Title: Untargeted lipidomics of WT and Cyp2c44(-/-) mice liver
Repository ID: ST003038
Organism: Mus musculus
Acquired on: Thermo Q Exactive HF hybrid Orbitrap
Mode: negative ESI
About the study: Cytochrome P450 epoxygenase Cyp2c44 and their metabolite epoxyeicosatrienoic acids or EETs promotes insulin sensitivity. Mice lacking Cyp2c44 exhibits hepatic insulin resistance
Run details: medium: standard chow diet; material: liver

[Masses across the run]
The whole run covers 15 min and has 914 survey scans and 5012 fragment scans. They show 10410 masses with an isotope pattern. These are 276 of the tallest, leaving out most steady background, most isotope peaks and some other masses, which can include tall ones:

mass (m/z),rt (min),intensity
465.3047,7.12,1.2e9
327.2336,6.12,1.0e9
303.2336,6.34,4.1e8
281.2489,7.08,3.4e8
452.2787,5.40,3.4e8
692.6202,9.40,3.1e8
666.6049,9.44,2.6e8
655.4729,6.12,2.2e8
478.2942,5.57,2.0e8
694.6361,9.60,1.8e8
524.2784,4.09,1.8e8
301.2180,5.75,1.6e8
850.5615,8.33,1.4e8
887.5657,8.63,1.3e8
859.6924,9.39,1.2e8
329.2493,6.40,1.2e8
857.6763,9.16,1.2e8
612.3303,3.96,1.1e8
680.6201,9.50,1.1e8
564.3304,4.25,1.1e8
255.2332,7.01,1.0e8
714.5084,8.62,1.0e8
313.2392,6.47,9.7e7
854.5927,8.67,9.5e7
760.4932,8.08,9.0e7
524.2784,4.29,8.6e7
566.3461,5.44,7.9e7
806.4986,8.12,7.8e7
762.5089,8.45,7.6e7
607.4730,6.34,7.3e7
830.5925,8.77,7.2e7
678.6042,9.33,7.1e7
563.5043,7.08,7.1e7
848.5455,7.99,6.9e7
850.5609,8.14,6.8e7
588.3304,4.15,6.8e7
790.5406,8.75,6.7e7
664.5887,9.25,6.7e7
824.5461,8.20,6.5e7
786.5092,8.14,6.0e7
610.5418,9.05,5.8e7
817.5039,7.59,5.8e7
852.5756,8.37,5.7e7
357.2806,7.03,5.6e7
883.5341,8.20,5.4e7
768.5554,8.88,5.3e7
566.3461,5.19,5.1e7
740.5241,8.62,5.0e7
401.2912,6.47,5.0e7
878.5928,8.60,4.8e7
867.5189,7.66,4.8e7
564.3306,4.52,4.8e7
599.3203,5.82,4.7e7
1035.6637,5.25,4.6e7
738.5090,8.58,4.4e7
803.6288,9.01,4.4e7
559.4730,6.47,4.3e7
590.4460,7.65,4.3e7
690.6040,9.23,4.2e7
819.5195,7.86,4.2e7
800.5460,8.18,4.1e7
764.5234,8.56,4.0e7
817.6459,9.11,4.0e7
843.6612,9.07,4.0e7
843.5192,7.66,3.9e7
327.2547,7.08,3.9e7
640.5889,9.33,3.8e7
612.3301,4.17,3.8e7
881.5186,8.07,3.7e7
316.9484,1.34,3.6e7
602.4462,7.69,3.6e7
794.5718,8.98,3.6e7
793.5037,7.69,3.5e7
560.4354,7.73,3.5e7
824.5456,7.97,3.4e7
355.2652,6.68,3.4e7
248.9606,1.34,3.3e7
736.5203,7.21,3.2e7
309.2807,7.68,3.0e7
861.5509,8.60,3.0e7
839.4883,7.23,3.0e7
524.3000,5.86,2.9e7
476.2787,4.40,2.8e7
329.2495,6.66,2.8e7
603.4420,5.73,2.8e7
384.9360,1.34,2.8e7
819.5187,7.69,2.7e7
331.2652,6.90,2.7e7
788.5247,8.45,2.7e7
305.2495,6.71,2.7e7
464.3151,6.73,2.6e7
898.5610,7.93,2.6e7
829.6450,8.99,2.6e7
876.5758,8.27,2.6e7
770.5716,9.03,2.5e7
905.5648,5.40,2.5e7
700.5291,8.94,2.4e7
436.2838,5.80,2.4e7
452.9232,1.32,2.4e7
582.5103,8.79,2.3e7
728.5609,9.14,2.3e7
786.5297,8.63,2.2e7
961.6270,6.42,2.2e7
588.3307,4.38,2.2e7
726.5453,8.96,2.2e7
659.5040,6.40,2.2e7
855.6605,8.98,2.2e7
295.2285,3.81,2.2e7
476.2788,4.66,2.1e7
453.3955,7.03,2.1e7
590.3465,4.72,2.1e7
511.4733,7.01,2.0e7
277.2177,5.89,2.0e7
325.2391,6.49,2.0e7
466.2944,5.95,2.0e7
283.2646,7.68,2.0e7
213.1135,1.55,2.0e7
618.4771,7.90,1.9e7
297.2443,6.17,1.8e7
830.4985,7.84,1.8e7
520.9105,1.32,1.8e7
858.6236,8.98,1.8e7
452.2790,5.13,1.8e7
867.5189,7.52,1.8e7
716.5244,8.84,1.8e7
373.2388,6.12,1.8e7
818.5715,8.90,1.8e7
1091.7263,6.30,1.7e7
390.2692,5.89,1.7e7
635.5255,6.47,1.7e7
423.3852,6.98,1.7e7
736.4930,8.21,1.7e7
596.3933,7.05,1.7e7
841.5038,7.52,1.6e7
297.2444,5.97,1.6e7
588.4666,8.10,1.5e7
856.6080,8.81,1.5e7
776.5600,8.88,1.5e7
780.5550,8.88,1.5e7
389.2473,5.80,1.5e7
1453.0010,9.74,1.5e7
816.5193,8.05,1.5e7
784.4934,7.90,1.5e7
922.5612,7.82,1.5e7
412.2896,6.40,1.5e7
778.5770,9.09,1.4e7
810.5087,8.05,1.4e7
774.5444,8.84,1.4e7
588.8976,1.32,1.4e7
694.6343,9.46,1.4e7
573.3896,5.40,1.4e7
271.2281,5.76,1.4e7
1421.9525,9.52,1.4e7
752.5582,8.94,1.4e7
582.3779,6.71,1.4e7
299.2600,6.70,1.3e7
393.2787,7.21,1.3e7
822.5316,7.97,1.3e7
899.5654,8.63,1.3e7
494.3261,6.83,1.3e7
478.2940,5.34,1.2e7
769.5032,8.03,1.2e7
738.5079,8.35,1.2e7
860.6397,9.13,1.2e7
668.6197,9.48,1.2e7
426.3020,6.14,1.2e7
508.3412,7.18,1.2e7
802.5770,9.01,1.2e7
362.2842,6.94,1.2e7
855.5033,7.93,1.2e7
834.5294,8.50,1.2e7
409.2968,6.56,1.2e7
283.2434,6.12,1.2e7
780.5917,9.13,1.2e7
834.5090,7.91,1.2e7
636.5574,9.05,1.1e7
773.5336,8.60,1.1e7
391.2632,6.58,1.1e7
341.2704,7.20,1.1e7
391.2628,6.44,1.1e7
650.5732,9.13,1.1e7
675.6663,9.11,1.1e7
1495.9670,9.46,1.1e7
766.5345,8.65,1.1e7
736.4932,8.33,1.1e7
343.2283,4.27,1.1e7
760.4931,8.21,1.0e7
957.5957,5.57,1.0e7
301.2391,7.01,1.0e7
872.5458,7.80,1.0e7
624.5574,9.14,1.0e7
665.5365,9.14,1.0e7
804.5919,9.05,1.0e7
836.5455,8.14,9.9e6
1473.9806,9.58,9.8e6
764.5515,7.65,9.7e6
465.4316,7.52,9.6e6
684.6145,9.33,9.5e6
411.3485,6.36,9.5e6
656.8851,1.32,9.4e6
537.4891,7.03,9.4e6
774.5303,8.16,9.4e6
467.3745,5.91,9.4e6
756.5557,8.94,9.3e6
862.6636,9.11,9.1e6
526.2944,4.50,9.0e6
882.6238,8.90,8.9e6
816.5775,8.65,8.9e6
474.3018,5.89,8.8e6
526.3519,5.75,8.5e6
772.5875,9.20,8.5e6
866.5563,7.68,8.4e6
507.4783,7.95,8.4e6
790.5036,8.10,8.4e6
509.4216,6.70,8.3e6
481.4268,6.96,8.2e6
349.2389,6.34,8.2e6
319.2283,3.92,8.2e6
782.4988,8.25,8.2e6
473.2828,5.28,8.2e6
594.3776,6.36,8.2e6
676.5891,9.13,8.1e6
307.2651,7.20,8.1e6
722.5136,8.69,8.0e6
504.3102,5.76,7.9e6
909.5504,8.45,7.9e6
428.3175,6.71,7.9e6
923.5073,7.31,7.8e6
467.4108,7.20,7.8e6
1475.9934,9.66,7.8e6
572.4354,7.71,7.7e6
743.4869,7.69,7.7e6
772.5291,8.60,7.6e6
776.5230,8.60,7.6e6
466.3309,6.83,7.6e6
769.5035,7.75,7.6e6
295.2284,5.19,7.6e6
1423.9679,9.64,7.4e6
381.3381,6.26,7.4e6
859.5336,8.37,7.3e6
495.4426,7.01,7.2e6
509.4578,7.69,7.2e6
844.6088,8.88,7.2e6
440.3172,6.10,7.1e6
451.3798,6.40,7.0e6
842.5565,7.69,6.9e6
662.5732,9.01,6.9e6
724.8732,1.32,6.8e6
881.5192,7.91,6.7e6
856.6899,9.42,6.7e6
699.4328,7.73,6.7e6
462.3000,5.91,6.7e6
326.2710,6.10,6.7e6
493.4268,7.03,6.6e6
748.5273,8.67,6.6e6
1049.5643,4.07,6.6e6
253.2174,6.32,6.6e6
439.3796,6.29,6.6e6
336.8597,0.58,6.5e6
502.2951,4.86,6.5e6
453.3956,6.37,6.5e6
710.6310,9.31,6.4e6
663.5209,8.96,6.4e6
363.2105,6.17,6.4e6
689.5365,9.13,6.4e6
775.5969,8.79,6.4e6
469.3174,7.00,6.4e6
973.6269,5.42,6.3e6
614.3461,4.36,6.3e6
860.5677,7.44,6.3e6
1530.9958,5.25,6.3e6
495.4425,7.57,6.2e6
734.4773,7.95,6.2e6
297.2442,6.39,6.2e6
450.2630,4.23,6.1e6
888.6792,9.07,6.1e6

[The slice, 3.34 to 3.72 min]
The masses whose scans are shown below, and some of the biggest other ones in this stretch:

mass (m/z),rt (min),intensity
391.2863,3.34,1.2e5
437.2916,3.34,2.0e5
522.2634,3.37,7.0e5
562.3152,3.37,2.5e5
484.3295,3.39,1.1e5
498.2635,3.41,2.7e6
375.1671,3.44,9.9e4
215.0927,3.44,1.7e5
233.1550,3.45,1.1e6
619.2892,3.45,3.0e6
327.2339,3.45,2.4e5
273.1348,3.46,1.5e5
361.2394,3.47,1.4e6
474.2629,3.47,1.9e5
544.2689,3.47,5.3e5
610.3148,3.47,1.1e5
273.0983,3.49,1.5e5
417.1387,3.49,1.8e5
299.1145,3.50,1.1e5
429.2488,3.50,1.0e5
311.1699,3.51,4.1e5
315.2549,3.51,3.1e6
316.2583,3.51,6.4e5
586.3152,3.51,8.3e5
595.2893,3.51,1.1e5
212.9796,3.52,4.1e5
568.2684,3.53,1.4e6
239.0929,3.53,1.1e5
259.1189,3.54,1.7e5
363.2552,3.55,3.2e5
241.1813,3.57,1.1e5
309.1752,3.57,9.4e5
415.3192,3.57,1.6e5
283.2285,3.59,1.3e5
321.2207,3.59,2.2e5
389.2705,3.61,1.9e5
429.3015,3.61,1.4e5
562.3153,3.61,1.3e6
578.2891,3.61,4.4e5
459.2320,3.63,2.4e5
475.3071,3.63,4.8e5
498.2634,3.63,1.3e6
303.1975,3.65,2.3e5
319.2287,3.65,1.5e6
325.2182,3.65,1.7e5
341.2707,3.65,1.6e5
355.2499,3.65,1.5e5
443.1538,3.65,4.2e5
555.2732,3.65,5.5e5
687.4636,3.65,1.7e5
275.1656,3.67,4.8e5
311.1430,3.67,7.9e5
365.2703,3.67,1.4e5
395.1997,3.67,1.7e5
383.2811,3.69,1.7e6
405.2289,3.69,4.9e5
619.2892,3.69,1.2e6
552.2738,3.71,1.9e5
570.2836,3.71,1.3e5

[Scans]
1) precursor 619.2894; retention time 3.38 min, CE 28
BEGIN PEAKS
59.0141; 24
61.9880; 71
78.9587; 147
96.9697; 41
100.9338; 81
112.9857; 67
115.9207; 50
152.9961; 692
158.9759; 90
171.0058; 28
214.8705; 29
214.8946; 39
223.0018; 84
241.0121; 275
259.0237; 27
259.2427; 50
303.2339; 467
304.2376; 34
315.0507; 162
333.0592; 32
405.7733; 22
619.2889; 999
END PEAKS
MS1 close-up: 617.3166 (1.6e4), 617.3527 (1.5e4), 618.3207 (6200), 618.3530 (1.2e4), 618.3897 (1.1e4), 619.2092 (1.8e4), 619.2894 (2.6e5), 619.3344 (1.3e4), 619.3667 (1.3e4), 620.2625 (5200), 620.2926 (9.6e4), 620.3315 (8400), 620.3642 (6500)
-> Lipid: LPI 20:4 (C29H49O12P, [M-H]-).
Assigned peaks: 78.9587 O3P- | 96.9697 H2O4P- | 152.9961 C3H6O5P- | 171.0058 C3H8O6P- | 223.0018 C6H8O7P- | 241.0121 C6H10O8P- | 259.2427 C19H31- | 303.2339 C20H31O2- | 315.0507 C16H11O7- | 333.0592 C9H18O11P- | 619.2889 precursor

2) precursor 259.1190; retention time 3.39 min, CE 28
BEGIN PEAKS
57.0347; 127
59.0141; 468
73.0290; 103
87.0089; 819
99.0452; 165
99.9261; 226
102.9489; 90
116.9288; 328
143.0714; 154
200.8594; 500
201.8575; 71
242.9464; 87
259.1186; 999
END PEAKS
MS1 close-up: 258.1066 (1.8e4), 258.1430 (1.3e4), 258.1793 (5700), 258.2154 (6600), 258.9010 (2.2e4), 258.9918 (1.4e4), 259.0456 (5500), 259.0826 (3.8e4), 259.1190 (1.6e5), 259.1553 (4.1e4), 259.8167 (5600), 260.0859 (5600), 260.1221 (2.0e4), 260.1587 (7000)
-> The ion is C12H19O6-.
Assigned peaks: 57.0347 C3H5O- | 59.0141 C2H3O2- | 73.0290 C3H5O2- | 87.0089 C3H3O3- | 99.0452 C5H7O2- | 143.0714 C7H11O3- | 259.1186 precursor

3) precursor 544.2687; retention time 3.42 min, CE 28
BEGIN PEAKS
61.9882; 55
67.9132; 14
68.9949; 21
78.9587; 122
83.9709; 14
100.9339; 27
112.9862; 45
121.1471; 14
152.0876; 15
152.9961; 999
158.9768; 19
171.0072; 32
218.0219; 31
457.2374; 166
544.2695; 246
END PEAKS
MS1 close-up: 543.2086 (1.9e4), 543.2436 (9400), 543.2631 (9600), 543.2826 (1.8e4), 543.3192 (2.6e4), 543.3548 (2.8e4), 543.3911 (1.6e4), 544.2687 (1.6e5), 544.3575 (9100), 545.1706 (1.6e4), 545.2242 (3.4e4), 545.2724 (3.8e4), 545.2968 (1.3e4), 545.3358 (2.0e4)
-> The ion is C26H43NO9P-.
Assigned peaks: 78.9587 O3P- | 152.9961 C3H6O5P- | 457.2374 C23H38O7P- (loss of C3H5NO2) | 544.2695 precursor

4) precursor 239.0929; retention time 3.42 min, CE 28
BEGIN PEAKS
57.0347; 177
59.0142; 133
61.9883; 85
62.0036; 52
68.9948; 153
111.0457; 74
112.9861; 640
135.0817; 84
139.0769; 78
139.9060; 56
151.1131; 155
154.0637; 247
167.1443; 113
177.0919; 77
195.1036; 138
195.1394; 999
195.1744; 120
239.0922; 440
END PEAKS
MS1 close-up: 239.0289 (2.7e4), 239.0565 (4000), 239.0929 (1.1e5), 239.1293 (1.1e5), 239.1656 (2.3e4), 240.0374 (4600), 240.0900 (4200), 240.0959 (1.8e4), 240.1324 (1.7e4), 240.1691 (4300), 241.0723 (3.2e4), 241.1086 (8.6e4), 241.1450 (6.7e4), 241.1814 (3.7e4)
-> C12H15O5-; most likely C12H16O5 as [M-H]-. No structure assigned. Much of the strong signal is not assigned to this ion. The spectrum may be mixed.

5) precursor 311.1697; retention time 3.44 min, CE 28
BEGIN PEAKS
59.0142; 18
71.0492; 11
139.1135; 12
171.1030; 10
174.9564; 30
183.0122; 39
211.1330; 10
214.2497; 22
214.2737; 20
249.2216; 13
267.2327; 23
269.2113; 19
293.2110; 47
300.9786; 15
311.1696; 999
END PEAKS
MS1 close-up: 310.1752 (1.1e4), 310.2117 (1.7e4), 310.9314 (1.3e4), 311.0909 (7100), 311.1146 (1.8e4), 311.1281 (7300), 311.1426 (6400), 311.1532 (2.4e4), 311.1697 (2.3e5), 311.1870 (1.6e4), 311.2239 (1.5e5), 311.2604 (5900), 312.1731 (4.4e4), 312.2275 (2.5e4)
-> Best ion formula, uncertain: C17H27O3S-. The call may need more than this one scan. The spectrum may be mixed.

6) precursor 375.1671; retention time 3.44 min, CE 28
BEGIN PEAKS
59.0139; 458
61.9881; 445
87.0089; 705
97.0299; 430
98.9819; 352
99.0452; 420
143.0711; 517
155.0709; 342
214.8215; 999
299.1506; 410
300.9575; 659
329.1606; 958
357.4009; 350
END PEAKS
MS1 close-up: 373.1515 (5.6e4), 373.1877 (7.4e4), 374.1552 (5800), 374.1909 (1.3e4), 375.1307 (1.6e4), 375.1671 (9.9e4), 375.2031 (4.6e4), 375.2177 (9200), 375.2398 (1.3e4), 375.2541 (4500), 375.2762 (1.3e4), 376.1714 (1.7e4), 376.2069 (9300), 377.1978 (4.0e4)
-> Best ion formula, uncertain: C17H27O9-. The call may need more than this one scan. The spectrum may be mixed.
Assigned peaks: 59.0139 C2H3O2- | 87.0089 C3H3O3- | 97.0299 C5H5O2- | 99.0452 C5H7O2- | 143.0711 C7H11O3- | 155.0709 C8H11O3- | 299.1506 C15H23O6- (loss of C2H4O3) | 329.1606 C16H25O7- (loss of CH2O2)

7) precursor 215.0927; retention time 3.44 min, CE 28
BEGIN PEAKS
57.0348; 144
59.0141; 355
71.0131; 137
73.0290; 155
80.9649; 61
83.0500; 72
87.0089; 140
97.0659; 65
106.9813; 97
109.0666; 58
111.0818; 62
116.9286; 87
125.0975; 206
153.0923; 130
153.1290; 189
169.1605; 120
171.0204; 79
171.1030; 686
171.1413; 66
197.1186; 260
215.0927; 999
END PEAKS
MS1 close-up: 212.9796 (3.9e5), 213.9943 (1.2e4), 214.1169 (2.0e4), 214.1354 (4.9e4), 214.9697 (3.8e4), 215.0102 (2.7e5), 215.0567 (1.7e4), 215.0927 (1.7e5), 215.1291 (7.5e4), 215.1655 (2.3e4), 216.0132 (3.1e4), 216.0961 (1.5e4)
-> The ion is C10H15O5-.
Assigned peaks: 57.0348 C3H5O- | 59.0141 C2H3O2- | 71.0131 C3H3O2- | 73.0290 C3H5O2- | 83.0500 C5H7O- | 87.0089 C3H3O3- | 97.0659 C6H9O- | 109.0666 C7H9O- | 111.0818 C7H11O- | 125.0975 C8H13O- (loss of C2H2O4) | 153.0923 C9H13O2- (loss of CH2O3) | 171.1030 C9H15O3- (loss of CO2) | 215.0927 precursor

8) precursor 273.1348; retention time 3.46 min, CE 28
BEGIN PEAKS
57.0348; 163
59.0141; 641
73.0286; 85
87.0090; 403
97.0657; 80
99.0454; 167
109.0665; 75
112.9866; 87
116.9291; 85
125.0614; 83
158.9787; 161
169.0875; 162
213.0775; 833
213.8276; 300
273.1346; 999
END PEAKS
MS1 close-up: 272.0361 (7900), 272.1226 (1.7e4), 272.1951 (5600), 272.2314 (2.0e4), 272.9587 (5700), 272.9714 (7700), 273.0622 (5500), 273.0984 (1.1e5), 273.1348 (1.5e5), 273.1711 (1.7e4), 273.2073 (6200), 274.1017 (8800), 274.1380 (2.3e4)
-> The ion is C13H21O6-.
Assigned peaks: 57.0348 C3H5O- | 59.0141 C2H3O2- | 73.0286 C3H5O2- | 87.0090 C3H3O3- | 97.0657 C6H9O- | 99.0454 C5H7O2- | 109.0665 C7H9O- | 125.0614 C7H9O2- | 169.0875 C9H13O3- | 213.0775 C10H13O5- (loss of C3H8O) | 273.1346 precursor

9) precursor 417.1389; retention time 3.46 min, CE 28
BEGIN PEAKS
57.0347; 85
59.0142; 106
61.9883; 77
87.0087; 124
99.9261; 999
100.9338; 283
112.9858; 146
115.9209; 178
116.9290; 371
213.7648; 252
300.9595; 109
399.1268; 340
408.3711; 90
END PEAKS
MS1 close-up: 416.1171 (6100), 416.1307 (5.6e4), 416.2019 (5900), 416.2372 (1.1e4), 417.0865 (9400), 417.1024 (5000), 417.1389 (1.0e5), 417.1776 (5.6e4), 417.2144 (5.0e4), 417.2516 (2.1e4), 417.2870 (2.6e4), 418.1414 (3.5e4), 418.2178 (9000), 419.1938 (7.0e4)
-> Low-mass fragments fit 87.0087 C3H3O3-, 59.0142 C2H3O2-, 57.0347 C3H5O-. The spectrum may be mixed.

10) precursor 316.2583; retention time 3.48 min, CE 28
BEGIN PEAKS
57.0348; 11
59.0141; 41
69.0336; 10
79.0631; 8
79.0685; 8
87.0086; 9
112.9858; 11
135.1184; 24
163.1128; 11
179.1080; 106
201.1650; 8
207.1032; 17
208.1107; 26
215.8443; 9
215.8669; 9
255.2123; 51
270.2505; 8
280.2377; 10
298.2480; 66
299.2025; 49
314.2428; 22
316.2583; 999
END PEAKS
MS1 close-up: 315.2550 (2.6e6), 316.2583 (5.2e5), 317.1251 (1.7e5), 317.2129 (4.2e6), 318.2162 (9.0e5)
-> The ion is C18H35O4-. What was isolated is the M+1 isotope of that ion.

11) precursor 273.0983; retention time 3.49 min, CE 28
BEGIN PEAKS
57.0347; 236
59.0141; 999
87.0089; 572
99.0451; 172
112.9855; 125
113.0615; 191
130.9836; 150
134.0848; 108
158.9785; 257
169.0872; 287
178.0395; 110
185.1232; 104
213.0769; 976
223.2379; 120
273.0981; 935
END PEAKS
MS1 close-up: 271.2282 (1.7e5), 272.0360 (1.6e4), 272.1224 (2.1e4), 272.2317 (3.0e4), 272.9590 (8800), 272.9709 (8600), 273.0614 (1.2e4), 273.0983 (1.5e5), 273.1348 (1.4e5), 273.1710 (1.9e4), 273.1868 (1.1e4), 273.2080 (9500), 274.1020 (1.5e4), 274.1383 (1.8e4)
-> The ion is C12H17O7-.
Assigned peaks: 57.0347 C3H5O- | 59.0141 C2H3O2- | 87.0089 C3H3O3- | 99.0451 C5H7O2- | 113.0615 C6H9O2- | 169.0872 C9H13O3- | 213.0769 C10H13O5- (loss of C2H4O2) | 273.0981 precursor

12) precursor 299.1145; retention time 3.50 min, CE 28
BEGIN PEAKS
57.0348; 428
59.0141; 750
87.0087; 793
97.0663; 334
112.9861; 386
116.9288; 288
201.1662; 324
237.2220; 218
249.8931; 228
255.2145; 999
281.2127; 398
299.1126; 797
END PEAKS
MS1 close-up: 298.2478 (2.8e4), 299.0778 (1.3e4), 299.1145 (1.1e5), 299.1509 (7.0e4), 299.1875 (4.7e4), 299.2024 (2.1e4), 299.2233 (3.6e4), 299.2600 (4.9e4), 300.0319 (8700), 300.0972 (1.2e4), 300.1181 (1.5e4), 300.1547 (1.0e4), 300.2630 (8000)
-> Best ion formula, uncertain: C14H19O7-. This ion alone may not settle the call. The spectrum may be mixed.

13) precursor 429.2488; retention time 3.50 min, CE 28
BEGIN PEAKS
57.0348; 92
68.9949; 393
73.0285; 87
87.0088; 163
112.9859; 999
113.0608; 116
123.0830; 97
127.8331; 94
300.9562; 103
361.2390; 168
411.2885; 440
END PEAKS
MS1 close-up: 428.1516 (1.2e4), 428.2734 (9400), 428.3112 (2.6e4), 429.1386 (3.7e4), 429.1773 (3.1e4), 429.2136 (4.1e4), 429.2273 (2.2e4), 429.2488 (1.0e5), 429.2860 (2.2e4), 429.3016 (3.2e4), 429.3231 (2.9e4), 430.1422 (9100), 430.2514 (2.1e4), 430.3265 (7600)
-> Best ion formula, uncertain: C20H36F3O6-. This ion alone may not settle the call. The spectrum may be mixed.
Assigned peaks: 57.0348 C3H5O- | 68.9949 CF3- | 87.0088 C3H3O3- | 112.9859 C2F3O2- | 113.0608 C6H9O2- | 123.0830 C5H12FO2- | 361.2390 C19H34FO5- (loss of CH2F2O)

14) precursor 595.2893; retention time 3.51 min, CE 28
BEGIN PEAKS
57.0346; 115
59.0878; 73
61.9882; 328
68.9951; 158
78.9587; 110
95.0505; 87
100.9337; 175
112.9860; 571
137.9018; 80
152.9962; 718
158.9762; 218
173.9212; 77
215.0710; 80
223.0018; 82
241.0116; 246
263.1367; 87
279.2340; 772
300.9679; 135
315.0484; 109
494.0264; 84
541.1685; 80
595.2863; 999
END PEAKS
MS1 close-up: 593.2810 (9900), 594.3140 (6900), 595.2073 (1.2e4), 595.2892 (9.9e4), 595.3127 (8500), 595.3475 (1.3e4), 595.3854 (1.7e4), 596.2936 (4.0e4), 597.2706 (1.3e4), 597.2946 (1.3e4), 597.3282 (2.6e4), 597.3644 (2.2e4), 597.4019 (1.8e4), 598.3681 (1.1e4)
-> Level 3: LPI 18:2 | C27H49O12P | [M-H]-.
Assigned peaks: 57.0346 C3H5O- | 78.9587 O3P- | 95.0505 C6H7O- | 152.9962 C3H6O5P- | 215.0710 C13H11O3- | 223.0018 C6H8O7P- | 241.0116 C6H10O8P- | 279.2340 C18H31O2- | 315.0484 C9H16O10P- | 595.2863 precursor

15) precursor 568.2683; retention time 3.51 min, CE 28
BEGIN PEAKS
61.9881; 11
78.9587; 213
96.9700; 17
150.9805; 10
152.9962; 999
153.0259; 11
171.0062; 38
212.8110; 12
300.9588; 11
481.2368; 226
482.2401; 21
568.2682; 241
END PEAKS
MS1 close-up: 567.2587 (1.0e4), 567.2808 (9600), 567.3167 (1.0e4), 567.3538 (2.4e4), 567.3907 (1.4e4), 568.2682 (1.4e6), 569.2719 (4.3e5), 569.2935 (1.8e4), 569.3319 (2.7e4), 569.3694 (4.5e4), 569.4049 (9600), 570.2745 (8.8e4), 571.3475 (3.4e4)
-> A weak lead: LPS 22:6, C28H44NO9P, [M-H]-.
Assigned peaks: 78.9587 O3P- | 152.9962 C3H6O5P- | 481.2368 C25H38O7P- (loss of C3H5NO2) | 568.2682 precursor

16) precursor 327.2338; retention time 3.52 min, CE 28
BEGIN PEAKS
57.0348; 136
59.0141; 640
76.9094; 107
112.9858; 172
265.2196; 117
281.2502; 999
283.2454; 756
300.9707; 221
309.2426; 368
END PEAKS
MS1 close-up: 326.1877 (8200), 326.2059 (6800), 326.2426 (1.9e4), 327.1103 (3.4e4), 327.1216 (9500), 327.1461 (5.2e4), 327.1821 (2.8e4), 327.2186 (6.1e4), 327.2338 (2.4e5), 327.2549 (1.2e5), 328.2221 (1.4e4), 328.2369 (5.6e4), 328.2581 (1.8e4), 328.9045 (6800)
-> Best ion formula, uncertain: C22H31O2-. This scan alone may not settle the call. The spectrum may be mixed.

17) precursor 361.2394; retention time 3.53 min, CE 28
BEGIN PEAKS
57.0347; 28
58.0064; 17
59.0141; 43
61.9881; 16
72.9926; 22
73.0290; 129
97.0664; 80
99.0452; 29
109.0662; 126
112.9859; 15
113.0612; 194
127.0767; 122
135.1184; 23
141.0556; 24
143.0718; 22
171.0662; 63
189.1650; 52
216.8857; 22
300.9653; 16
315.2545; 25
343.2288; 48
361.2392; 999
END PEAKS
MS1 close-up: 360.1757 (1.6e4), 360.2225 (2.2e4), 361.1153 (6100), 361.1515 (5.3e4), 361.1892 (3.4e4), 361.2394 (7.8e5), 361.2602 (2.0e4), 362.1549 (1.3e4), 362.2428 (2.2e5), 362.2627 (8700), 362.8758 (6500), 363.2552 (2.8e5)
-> The ion is C22H33O4-. Class: Fatty Acyls.
Assigned peaks: 57.0347 C3H5O- | 59.0141 C2H3O2- | 72.9926 C2HO3- | 73.0290 C3H5O2- | 97.0664 C6H9O- | 99.0452 C5H7O2- | 109.0662 C7H9O- | 113.0612 C6H9O2- | 127.0767 C7H11O2- | 135.1184 C10H15- | 141.0556 C7H9O3- | 143.0718 C7H11O3- | 171.0662 C8H11O4- | 189.1650 C14H21- | 343.2288 C22H31O3- (loss of H2O) | 361.2392 precursor

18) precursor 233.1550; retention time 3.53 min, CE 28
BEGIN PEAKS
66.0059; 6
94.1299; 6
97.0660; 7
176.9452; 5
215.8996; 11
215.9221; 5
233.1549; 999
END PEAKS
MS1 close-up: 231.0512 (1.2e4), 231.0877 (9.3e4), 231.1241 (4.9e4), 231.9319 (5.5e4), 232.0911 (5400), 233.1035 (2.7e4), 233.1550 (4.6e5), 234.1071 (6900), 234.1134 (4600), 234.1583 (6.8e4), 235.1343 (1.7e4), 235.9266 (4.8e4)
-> Best ion formula, uncertain: C15H21O2-.

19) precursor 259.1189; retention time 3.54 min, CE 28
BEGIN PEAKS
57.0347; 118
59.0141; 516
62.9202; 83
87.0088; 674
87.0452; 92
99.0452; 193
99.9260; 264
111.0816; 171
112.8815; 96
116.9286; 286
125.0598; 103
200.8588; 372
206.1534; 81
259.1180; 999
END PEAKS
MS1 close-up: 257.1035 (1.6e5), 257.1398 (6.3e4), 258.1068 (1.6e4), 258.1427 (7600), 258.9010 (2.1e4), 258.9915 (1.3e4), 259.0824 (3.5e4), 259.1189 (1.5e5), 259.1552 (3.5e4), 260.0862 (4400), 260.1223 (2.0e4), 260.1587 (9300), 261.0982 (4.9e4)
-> The ion is C12H19O6-.
Assigned peaks: 57.0347 C3H5O- | 59.0141 C2H3O2- | 87.0088 C3H3O3- | 87.0452 C4H7O2- | 99.0452 C5H7O2- | 111.0816 C7H11O- | 259.1180 precursor

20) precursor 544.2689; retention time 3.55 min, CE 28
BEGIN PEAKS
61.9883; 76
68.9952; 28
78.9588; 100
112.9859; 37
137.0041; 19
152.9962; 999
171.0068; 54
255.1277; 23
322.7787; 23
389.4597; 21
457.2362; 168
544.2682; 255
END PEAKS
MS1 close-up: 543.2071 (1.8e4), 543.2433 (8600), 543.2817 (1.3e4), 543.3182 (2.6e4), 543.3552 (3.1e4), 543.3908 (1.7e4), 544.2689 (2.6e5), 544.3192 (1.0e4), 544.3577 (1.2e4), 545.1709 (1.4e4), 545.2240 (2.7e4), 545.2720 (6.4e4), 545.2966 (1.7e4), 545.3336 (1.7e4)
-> The ion is C26H43NO9P-. Class: Glycerophospholipids.
Assigned peaks: 78.9588 O3P- | 152.9962 C3H6O5P- | 171.0068 C3H8O6P- | 457.2362 C23H38O7P- (loss of C3H5NO2) | 544.2682 precursor

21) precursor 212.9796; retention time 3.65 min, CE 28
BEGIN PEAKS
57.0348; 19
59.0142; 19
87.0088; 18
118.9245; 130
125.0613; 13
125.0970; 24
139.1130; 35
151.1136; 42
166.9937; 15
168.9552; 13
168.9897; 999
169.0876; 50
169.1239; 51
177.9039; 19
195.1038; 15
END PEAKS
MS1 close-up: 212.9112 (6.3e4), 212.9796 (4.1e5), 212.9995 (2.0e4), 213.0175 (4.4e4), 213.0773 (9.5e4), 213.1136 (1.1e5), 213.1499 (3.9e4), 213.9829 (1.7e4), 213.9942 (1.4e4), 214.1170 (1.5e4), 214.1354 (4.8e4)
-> Likely PFBA, O=C(O)C(F)(F)C(F)(F)C(F)(F)F or a close isomer (C4HF7O2, [M-H]-). Class: Alkyl halides.
Assigned peaks: 168.9897 C3F7- (loss of CO2)
Structure candidates for C4HF7O2 [M-H]-, most likely first: PFBA, O=C(O)C(F)(F)C(F)(F)C(F)(F)F: 48% | not listed: 52%

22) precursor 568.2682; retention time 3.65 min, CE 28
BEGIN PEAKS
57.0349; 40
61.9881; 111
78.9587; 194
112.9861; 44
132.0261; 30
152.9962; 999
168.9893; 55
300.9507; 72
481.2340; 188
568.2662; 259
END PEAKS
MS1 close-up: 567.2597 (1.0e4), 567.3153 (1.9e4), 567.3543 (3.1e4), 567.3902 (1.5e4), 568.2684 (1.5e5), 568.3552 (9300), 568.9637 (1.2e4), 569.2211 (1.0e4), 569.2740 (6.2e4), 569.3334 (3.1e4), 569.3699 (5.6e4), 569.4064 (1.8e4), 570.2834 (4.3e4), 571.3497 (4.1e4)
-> The ion is C28H43NO9P-. Class: Glycerophospholipids.
Assigned peaks: 78.9587 O3P- | 152.9962 C3H6O5P- | 568.2662 precursor

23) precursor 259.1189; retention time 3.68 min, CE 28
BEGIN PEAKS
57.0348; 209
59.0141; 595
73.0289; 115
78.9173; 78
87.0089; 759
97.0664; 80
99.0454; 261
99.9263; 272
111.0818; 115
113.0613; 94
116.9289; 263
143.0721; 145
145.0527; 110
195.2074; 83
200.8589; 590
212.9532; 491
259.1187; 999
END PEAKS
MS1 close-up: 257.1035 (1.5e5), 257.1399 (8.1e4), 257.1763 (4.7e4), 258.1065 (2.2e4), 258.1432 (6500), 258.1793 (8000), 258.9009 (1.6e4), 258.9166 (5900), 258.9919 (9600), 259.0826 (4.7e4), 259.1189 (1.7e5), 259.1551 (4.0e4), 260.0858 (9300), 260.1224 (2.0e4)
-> The ion is C12H19O6-. This scan alone may not settle the call.
Assigned peaks: 57.0348 C3H5O- | 59.0141 C2H3O2- | 73.0289 C3H5O2- | 87.0089 C3H3O3- | 97.0664 C6H9O- | 99.0454 C5H7O2- | 111.0818 C7H11O- | 113.0613 C6H9O2- | 143.0721 C7H11O3- | 259.1187 precursor

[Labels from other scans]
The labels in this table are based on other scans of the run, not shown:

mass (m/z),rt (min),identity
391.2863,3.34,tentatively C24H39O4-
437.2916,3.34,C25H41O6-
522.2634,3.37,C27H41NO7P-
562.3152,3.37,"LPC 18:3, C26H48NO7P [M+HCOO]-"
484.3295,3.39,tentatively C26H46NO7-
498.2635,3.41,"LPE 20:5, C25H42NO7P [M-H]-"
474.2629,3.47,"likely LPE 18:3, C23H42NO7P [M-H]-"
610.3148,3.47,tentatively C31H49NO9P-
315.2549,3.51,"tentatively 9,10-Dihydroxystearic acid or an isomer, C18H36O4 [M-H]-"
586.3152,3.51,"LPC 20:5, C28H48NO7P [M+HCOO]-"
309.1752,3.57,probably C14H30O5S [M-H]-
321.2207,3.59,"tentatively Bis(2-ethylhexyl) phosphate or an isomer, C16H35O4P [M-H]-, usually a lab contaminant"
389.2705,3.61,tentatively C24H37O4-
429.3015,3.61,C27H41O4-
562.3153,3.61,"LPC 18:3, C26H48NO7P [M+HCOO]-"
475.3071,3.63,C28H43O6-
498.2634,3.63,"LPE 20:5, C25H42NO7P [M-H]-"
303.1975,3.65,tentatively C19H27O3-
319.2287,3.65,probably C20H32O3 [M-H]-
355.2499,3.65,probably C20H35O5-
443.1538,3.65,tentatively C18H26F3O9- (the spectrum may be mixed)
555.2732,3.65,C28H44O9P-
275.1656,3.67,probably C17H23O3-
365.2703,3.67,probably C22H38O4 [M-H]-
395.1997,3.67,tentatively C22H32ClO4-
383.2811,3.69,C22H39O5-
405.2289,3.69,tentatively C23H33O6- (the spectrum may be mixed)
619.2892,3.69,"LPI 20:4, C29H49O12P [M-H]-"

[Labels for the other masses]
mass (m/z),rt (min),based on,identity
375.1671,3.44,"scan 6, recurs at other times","tentatively C17H27O9- (the spectrum may be mixed) (perhaps background, or a peak's tail)"
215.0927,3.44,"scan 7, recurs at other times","C10H15O5- (perhaps background, or a peak's tail)"
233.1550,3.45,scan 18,tentatively C15H21O2-
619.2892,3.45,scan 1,"LPI 20:4, C29H49O12P [M-H]-"
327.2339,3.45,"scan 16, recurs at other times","tentatively C22H31O2- (the spectrum may be mixed) (perhaps background, or a peak's tail)"
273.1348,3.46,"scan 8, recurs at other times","C13H21O6- (perhaps background, or a peak's tail)"
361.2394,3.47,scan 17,C22H33O4-
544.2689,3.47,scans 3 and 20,C26H43NO9P-
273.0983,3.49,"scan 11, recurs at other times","C12H17O7- (perhaps background, or a peak's tail)"
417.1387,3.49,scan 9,unassigned
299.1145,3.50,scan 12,tentatively C14H19O7- (the spectrum may be mixed)
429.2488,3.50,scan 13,tentatively C20H36F3O6- (the spectrum may be mixed)
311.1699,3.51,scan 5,tentatively C17H27O3S- (the spectrum may be mixed)
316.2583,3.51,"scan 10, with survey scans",probably an isotope peak of 315.2549
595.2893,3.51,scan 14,"LPI 18:2, C27H49O12P [M-H]-"
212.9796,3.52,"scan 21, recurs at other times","likely PFBA or an isomer, C4HF7O2 [M-H]-, usually a lab contaminant (perhaps background, or a peak's tail)"
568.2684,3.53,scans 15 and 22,"tentatively LPS 22:6, C28H44NO9P [M-H]-"
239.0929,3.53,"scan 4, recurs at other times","probably C12H16O5 [M-H]- (the spectrum may be mixed) (perhaps background, or a peak's tail)"
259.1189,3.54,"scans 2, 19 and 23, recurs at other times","C12H19O6- (perhaps background, or a peak's tail)"
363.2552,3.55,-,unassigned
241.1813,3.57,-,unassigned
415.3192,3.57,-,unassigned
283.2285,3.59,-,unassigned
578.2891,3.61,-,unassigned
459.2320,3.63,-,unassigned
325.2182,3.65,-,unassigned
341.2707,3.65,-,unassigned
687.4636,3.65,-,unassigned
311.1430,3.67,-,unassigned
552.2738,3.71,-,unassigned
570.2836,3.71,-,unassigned